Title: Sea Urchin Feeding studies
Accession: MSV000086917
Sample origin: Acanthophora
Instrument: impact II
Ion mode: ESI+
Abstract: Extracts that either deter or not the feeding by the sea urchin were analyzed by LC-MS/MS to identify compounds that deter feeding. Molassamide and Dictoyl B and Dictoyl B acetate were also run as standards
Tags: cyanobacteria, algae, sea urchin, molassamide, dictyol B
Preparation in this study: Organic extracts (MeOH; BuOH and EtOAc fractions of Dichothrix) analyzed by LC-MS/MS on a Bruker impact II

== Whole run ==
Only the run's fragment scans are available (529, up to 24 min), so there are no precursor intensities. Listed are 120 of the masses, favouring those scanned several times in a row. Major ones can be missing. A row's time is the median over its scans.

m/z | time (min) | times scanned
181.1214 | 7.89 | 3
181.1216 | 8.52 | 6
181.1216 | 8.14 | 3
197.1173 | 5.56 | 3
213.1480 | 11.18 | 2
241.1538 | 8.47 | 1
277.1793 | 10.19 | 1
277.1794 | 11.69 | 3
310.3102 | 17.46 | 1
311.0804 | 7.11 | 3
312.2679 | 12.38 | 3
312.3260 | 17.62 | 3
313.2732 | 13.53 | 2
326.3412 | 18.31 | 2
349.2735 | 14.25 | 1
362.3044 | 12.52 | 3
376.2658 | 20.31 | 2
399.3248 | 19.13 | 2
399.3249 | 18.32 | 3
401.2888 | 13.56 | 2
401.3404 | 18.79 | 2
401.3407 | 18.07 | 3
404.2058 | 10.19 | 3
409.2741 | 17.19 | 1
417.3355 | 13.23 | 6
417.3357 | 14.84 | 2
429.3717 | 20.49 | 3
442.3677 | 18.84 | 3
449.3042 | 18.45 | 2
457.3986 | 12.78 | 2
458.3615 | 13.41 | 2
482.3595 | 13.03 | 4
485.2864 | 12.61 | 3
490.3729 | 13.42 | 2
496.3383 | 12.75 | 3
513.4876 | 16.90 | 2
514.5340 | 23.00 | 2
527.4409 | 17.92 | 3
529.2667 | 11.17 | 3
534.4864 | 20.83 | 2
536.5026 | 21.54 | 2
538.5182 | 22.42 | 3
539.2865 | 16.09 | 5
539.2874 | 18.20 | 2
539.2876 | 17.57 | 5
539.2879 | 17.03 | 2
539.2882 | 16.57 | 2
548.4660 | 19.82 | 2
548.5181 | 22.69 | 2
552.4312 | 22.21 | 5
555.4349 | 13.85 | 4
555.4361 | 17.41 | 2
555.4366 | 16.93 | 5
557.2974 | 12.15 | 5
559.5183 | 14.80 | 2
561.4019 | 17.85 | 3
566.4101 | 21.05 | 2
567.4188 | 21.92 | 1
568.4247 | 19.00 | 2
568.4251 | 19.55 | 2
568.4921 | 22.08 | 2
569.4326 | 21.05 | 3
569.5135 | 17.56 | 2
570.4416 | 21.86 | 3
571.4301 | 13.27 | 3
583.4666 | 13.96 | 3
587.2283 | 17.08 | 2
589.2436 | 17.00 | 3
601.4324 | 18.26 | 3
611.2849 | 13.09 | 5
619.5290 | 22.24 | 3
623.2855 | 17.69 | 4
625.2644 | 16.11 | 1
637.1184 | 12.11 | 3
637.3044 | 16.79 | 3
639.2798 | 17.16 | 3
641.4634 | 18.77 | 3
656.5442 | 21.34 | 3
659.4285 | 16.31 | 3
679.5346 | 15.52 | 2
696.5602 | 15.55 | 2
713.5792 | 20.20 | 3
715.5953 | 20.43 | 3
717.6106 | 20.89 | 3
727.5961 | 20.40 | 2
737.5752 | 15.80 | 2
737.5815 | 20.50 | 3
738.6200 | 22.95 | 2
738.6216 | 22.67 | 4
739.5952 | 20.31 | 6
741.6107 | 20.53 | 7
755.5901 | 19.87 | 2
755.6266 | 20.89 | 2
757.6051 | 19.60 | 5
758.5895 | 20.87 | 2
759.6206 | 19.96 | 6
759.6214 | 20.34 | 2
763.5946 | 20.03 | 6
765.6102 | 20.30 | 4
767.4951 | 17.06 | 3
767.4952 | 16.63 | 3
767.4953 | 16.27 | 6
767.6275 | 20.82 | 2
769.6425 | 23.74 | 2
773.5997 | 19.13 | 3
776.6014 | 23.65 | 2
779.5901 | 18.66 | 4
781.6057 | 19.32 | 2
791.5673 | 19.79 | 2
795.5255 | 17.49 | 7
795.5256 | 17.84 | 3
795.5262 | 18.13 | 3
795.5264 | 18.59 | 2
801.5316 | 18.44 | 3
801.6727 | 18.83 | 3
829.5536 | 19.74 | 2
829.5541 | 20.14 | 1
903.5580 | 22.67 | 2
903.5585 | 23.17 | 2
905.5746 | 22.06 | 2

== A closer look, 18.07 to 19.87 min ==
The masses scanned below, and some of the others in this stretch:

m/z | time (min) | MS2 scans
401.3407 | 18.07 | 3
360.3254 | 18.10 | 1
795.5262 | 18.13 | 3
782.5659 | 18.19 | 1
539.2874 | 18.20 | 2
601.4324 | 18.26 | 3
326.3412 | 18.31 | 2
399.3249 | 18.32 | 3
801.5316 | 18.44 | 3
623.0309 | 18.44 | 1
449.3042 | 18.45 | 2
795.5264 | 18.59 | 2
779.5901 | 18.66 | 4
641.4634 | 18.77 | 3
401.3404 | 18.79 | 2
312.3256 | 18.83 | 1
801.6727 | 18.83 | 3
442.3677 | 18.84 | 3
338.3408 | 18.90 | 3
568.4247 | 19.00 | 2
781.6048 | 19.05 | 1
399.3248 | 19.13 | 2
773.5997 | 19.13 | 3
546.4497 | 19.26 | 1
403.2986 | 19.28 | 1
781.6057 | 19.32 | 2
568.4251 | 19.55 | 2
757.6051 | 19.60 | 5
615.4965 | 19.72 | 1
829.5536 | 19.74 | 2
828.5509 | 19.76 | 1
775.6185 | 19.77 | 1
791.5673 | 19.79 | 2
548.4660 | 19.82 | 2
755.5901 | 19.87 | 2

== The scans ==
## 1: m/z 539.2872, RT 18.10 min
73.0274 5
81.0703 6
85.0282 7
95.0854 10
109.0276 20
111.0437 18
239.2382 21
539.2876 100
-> Low-mass fragments fit 95.0854 C7H11+, 85.0282 C4H5O2+, 81.0703 C6H9+, 73.0274 C3H5O2+.

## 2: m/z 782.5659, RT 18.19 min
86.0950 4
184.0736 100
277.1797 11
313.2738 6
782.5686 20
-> Likely formula C44H80NO8P ([M+H]+, ion C44H81NO8P+). Likely class: Glycerophospholipids.
Peak assignments: 782.5686 C44H81NO8P+ precursor; 313.2738 C19H37O3+; 277.1797 C17H25O3+; 184.0736 C5H15NO4P+

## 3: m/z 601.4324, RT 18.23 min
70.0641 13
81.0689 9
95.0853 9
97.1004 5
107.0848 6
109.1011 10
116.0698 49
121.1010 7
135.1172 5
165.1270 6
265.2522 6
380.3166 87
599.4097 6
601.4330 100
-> Low-mass fragments fit 165.1270 C11H17O+, 135.1172 C10H15+, 121.1010 C9H13+, 116.0698 C5H10NO2+, 109.1011 C8H13+, 107.0848 C8H11+, 97.1004 C7H13+, 95.0853 C7H11+, 81.0689 C6H9+, 70.0641 C4H8N+. Ranked ion formulas (unconfirmed): C32H62N2O6P+, score 0.09.

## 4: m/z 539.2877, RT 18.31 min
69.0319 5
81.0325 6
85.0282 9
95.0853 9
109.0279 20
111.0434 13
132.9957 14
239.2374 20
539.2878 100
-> Low-mass fragments fit 95.0853 C7H11+, 85.0282 C4H5O2+.

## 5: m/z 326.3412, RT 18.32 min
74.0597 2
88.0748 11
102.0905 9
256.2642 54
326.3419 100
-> Ion formula C21H44NO+; adduct and structure open.

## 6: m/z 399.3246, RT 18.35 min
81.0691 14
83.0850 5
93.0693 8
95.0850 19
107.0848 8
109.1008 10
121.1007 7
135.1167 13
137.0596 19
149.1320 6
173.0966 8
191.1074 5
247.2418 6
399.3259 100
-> Ion formula C27H43O2+; adduct and structure open. Likely class: Steroids and steroid derivatives.
Candidates for C27H42O2 [M+H]+, with the chance of each: CC(C)CCCC(C)C1CCC2C3CCC4=CC(=O)C(O)=CC4(C)C3CCC12C, p=0.13; Cholest-4-ene-3,6-dione, (8x,9x,14x)-, CC(C)CCCC(C)C1CCC2C3CC(=O)C4=CC(=O)CCC4(C)C3CCC12C, p=0.08; CC(C)CCCC(C)C1CCC2C3CC=C4C(=O)C(O)=CCC4(C)C3CCC12C, p=0.08; C=C1CC(O)C(=O)CC1=CC=C1CCCC2(C)C1CCC2C(C)CCCC(C)C, p=0.03; something else, p=0.68
Peak assignments: 399.3259 C27H43O2+ precursor; 247.2418 C18H31+; 149.1320 C11H17+; 137.0596 C8H9O2+; 135.1167 C10H15+; 121.1007 C9H13+; 109.1008 C8H13+; 107.0848 C8H11+; 95.0850 C7H11+; 93.0693 C7H9+; 83.0850 C6H11+; 81.0691 C6H9+

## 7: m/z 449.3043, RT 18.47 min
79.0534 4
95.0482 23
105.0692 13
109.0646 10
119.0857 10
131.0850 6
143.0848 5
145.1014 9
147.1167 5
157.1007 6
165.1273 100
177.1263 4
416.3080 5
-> The ion is best explained as C30H41O3+.
Peak assignments: 165.1273 C11H17O+; 157.1007 C12H13+; 147.1167 C11H15+; 145.1014 C11H13+; 143.0848 C11H11+; 131.0850 C10H11+; 119.0857 C9H11+; 109.0646 C7H9O+; 105.0692 C8H9+; 95.0482 C6H7O+

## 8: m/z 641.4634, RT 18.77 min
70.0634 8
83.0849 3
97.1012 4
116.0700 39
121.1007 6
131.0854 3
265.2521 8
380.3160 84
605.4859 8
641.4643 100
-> Low-mass fragments fit 121.1007 C9H13+, 116.0700 C5H10NO2+. Ranked ion formulas (unconfirmed): C37H61N4O5+, score 0.11.

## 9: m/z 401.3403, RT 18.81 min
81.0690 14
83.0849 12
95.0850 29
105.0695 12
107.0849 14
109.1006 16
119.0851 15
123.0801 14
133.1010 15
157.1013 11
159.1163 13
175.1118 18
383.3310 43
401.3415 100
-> Ion formula C27H45O2+; adduct and structure open. Likely class: Steroids and steroid derivatives.
Peak assignments: 401.3415 C27H45O2+ precursor; 383.3310 C27H43O+ loss of H2O; 175.1118 C12H15O+; 159.1163 C12H15+; 157.1013 C12H13+; 133.1010 C10H13+; 123.0801 C8H11O+; 119.0851 C9H11+; 109.1006 C8H13+; 107.0849 C8H11+; 105.0695 C8H9+; 95.0850 C7H11+; 83.0849 C6H11+; 81.0690 C6H9+

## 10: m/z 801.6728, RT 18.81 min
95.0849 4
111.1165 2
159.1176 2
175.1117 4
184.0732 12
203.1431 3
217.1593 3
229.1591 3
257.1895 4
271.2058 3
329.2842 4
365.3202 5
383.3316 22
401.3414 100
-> Ion formula C54H89O4+; adduct and structure open. Likely class: Steroids and steroid derivatives.
Peak assignments: 401.3414 C27H45O2+; 383.3316 C27H43O+; 365.3202 C27H41+; 329.2842 C23H37O+; 257.1895 C18H25O+; 175.1117 C12H15O+

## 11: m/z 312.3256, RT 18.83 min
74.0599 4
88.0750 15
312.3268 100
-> Likely formula C20H41NO ([M+H]+, ion C20H42NO+). This scan alone may not settle the call.
Candidates for C20H41NO [M+H]+, with the chance of each: 4-hexadecylmorpholine, CCCCCCCCCCCCCCCCN1CCOCC1, p=0.35; Icosanamide, CCCCCCCCCCCCCCCCCCCC(N)=O, p=0.08; something else, p=0.57
Peak assignments: 312.3268 C20H42NO+ precursor; 88.0750 C4H10NO+; 74.0599 C3H8NO+

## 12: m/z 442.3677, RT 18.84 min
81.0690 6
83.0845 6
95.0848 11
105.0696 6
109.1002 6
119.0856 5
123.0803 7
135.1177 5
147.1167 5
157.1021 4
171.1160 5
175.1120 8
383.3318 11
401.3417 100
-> Ion formula C29H48NO2+; adduct and structure open. This ion alone may not settle the call.
Peak assignments: 401.3417 C27H45O2+ loss of C2H3N; 383.3318 C27H43O+ loss of C2H5NO; 175.1120 C12H15O+; 171.1160 C13H15+; 147.1167 C11H15+; 123.0803 C8H11O+; 119.0856 C9H11+; 109.1002 C8H13+; 105.0696 C8H9+; 95.0848 C7H11+; 83.0845 C6H11+; 81.0690 C6H9+

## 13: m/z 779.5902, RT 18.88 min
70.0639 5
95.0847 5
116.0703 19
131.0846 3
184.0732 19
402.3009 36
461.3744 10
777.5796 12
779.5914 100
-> Low-mass fragments fit 131.0846 C10H11+, 116.0703 C5H10NO2+, 95.0847 C7H11+.

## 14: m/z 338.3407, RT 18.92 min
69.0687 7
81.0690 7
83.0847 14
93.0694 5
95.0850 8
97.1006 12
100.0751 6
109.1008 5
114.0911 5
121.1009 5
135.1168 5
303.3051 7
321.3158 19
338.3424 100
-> Likely formula C22H43NO ([M+H]+, ion C22H44NO+). Likely class: Fatty Acyls.
Peak assignments: 338.3424 C22H44NO+ precursor; 321.3158 C22H41O+ loss of NH3; 303.3051 C22H39+ loss of H2O + NH3; 135.1168 C10H15+; 121.1009 C9H13+; 114.0911 C6H12NO+; 109.1008 C8H13+; 100.0751 C5H10NO+; 97.1006 C7H13+; 95.0850 C7H11+; 93.0694 C7H9+; 83.0847 C6H11+; 81.0690 C6H9+; 69.0687 C5H9+

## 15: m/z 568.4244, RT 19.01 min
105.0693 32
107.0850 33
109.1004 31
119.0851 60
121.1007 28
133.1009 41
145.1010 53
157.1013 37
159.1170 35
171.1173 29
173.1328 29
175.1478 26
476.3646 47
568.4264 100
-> Low-mass fragments fit 173.1328 C13H17+, 171.1173 C13H15+, 159.1170 C12H15+, 157.1013 C12H13+, 145.1010 C11H13+, 133.1009 C10H13+, 121.1007 C9H13+, 119.0851 C9H11+, 109.1004 C8H13+, 107.0850 C8H11+, 105.0693 C8H9+. Ranked ion formulas (unconfirmed): C38H54N3O+, score 0.12.

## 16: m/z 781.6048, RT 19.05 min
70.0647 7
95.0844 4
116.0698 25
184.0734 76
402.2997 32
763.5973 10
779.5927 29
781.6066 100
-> Low-mass fragments fit 116.0698 C5H10NO2+, 70.0647 C4H8N+.

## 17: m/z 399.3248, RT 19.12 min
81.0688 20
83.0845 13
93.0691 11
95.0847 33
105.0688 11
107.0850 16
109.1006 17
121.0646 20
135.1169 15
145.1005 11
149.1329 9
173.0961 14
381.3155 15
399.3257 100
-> Ion formula C27H43O2+; adduct and structure open. Likely class: Steroids and steroid derivatives.
Candidates for C27H42O2 [M+H]+, with the chance of each: CC(CCCC(C)(C)O)C1CCC2C3CC=C4CC(=O)C=CC4(C)C3CCC12C, p=0.09; CC(C)CCCC(C)C1CCC2C3CC(=O)C4CC(=O)C=CC4(C)C3CCC12C, p=0.07; CC(C)CCCC(C)C1CCC2C3C=CC4=CC(=O)C(O)CC4(C)C3CCC12C, p=0.07; something else, p=0.77
Peak assignments: 399.3257 C27H43O2+ precursor; 381.3155 C27H41O+ loss of H2O; 173.0961 C12H13O+; 149.1329 C11H17+; 145.1005 C11H13+; 135.1169 C10H15+; 121.0646 C8H9O+; 109.1006 C8H13+; 107.0850 C8H11+; 105.0688 C8H9+; 95.0847 C7H11+; 93.0691 C7H9+; 83.0845 C6H11+; 81.0688 C6H9+

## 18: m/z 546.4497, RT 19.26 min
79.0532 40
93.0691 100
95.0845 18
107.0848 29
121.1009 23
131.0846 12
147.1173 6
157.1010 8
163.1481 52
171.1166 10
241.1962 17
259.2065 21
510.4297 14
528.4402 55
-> C34H60NO4+ fits the precursor's mass; [M+H]+ of C34H59NO4. Structure not assigned.
Peak assignments: 528.4402 C34H58NO3+ loss of H2O; 510.4297 C34H56NO2+ loss of 2 H2O; 171.1166 C13H15+; 163.1481 C12H19+; 157.1010 C12H13+; 147.1173 C11H15+; 131.0846 C10H11+; 121.1009 C9H13+; 107.0848 C8H11+; 95.0845 C7H11+; 93.0691 C7H9+; 79.0532 C6H7+

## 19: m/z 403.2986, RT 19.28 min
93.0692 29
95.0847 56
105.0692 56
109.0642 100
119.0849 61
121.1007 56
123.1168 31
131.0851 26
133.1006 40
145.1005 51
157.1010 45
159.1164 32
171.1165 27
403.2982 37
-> Ranked ion formulas (unconfirmed): C29H39O+, score 0.72; C21H43N2O3S+, score 0.24. If C29H39O+: fragment formulas: 171.1165 C13H15+, 159.1164 C12H15+, 157.1010 C12H13+, 145.1005 C11H13+, 133.1006 C10H13+, 131.0851 C10H11+, 123.1168 C9H15+, 121.1007 C9H13+, 119.0849 C9H11+, 109.0642 C7H9O+, 105.0692 C8H9+, 95.0847 C7H11+, 93.0692 C7H9+.

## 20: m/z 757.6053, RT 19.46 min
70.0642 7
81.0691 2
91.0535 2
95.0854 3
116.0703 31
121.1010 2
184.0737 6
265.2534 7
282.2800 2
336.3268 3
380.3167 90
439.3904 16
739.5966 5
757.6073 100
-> Low-mass fragments fit 116.0703 C5H10NO2+, 70.0642 C4H8N+.

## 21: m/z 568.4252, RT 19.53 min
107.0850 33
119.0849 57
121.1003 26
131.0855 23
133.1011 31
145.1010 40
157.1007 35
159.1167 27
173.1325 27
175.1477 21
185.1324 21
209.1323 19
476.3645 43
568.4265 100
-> Low-mass fragments fit 173.1325 C13H17+, 159.1167 C12H15+, 157.1007 C12H13+, 145.1010 C11H13+, 133.1011 C10H13+, 131.0855 C10H11+, 121.1003 C9H13+, 119.0849 C9H11+, 107.0850 C8H11+. Ranked ion formulas (unconfirmed): C38H54N3O+, score 0.12.

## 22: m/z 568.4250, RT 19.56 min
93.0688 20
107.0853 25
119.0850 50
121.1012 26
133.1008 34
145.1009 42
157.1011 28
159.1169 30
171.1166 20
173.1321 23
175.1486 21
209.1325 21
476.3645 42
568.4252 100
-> Low-mass fragments fit 173.1321 C13H17+, 171.1166 C13H15+, 159.1169 C12H15+, 157.1011 C12H13+, 145.1009 C11H13+, 133.1008 C10H13+, 121.1012 C9H13+, 119.0850 C9H11+, 107.0853 C8H11+, 93.0688 C7H9+. Ranked ion formulas (unconfirmed): C38H54N3O+, score 0.15.

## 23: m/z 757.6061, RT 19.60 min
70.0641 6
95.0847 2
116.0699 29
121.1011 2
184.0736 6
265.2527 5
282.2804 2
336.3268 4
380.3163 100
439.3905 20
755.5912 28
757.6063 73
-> Low-mass fragments fit 116.0699 C5H10NO2+, 70.0641 C4H8N+.

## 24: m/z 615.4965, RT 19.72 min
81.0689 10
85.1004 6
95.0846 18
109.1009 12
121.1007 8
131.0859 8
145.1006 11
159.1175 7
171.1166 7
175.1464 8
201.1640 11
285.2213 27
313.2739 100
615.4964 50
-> Best ion formula, uncertain: C39H67O5+.
Peak assignments: 615.4964 C39H67O5+ precursor; 313.2739 C19H37O3+; 285.2213 C20H29O+; 201.1640 C15H21+; 171.1166 C13H15+; 145.1006 C11H13+; 131.0859 C10H11+; 121.1007 C9H13+; 109.1009 C8H13+; 95.0846 C7H11+; 85.1004 C6H13+; 81.0689 C6H9+

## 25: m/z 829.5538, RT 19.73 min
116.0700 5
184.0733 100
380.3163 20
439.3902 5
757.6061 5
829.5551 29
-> Probably PC 40:9, C48H78NO8P, as [M+H]+. What was isolated is the M+1 isotope of that ion.

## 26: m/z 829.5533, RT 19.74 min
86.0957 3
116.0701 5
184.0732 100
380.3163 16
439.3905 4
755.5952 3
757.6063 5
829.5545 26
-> A weak lead: PC 40:9, C48H78NO8P, [M+H]+. What was isolated is the M+1 isotope of that ion.

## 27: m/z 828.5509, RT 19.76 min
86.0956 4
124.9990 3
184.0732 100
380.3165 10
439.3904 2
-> Fragments are those of a phosphatidylcholine. Mass fits PC 40:9, C48H78NO8P, as [M+H]+. Only the total of carbons and double bonds is known.
Peak assignments: 380.3165 C23H42NO3+; 184.0732 C5H15NO4P+; 86.0956 C5H12N+

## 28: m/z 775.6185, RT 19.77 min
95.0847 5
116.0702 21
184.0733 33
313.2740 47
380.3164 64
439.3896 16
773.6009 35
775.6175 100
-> Low-mass fragments fit 116.0702 C5H10NO2+, 95.0847 C7H11+.

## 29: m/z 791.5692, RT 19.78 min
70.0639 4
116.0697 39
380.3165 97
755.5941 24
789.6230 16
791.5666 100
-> Neutral losses: HCl to 755.5941. Low-mass fragments fit 116.0697 C5H10NO2+.

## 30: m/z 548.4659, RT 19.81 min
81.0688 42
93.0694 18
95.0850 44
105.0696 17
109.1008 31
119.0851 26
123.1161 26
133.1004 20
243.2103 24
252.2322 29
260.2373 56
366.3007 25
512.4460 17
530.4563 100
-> A weak lead: Cer 34:4;O3, C34H61NO4, [M+H]+.
Peak assignments: 530.4563 C34H60NO3+ loss of H2O; 512.4460 C34H58NO2+ loss of 2 H2O; 366.3007 C22H40NO3+; 260.2373 C18H30N+; 252.2322 C16H30NO+; 243.2103 C18H27+; 133.1004 C10H13+; 123.1161 C9H15+; 119.0851 C9H11+; 109.1008 C8H13+; 105.0696 C8H9+; 95.0850 C7H11+; 93.0694 C7H9+; 81.0688 C6H9+

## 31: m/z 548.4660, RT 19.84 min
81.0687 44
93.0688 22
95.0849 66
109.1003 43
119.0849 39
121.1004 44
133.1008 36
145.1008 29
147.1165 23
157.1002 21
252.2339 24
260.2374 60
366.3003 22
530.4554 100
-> A weak lead: Cer 34:4;O3, C34H61NO4, [M+H]+.
Peak assignments: 530.4554 C34H60NO3+ loss of H2O; 366.3003 C22H40NO3+; 260.2374 C18H30N+; 157.1002 C12H13+; 147.1165 C11H15+; 145.1008 C11H13+; 133.1008 C10H13+; 121.1004 C9H13+; 119.0849 C9H11+; 109.1003 C8H13+; 95.0849 C7H11+; 93.0688 C7H9+; 81.0687 C6H9+

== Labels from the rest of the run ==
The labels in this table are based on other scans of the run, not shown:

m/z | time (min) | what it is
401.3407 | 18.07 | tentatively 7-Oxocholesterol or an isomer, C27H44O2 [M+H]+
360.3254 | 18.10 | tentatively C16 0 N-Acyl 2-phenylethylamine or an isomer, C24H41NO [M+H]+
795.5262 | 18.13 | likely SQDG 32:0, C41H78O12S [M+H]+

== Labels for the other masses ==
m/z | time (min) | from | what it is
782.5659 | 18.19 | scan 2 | probably C44H80NO8P [M+H]+
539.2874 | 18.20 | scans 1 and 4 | unknown
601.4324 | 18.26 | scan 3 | unknown
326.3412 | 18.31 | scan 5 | probably C21H44NO+
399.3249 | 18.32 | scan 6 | C27H43O2+
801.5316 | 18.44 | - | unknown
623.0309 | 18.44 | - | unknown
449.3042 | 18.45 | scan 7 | C30H41O3+
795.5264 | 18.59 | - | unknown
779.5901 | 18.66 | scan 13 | unknown
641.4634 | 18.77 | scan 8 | unknown
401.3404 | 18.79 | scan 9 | C27H45O2+
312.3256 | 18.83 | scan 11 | probably C20H41NO [M+H]+
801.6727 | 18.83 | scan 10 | C54H89O4+
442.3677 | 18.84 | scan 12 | probably C29H48NO2+
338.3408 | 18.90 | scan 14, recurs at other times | probably C22H43NO [M+H]+ (perhaps background, or a peak's tail)
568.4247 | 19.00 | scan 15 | unknown
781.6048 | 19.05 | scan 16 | unknown
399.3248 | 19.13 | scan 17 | C27H43O2+
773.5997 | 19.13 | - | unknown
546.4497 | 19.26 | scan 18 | probably C34H59NO4 [M+H]+
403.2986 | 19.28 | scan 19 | unknown
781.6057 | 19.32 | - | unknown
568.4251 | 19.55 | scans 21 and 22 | unknown
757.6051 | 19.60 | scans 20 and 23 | unknown
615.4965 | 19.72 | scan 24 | tentatively C39H67O5+
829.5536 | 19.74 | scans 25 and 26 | perhaps an isotope peak of C48H79NO8P+
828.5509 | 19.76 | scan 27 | PC 40:9, C48H78NO8P [M+H]+
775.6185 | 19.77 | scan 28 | unknown
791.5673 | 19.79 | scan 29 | unknown
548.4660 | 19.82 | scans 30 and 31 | tentatively Cer 34:4;O3, C34H61NO4 [M+H]+
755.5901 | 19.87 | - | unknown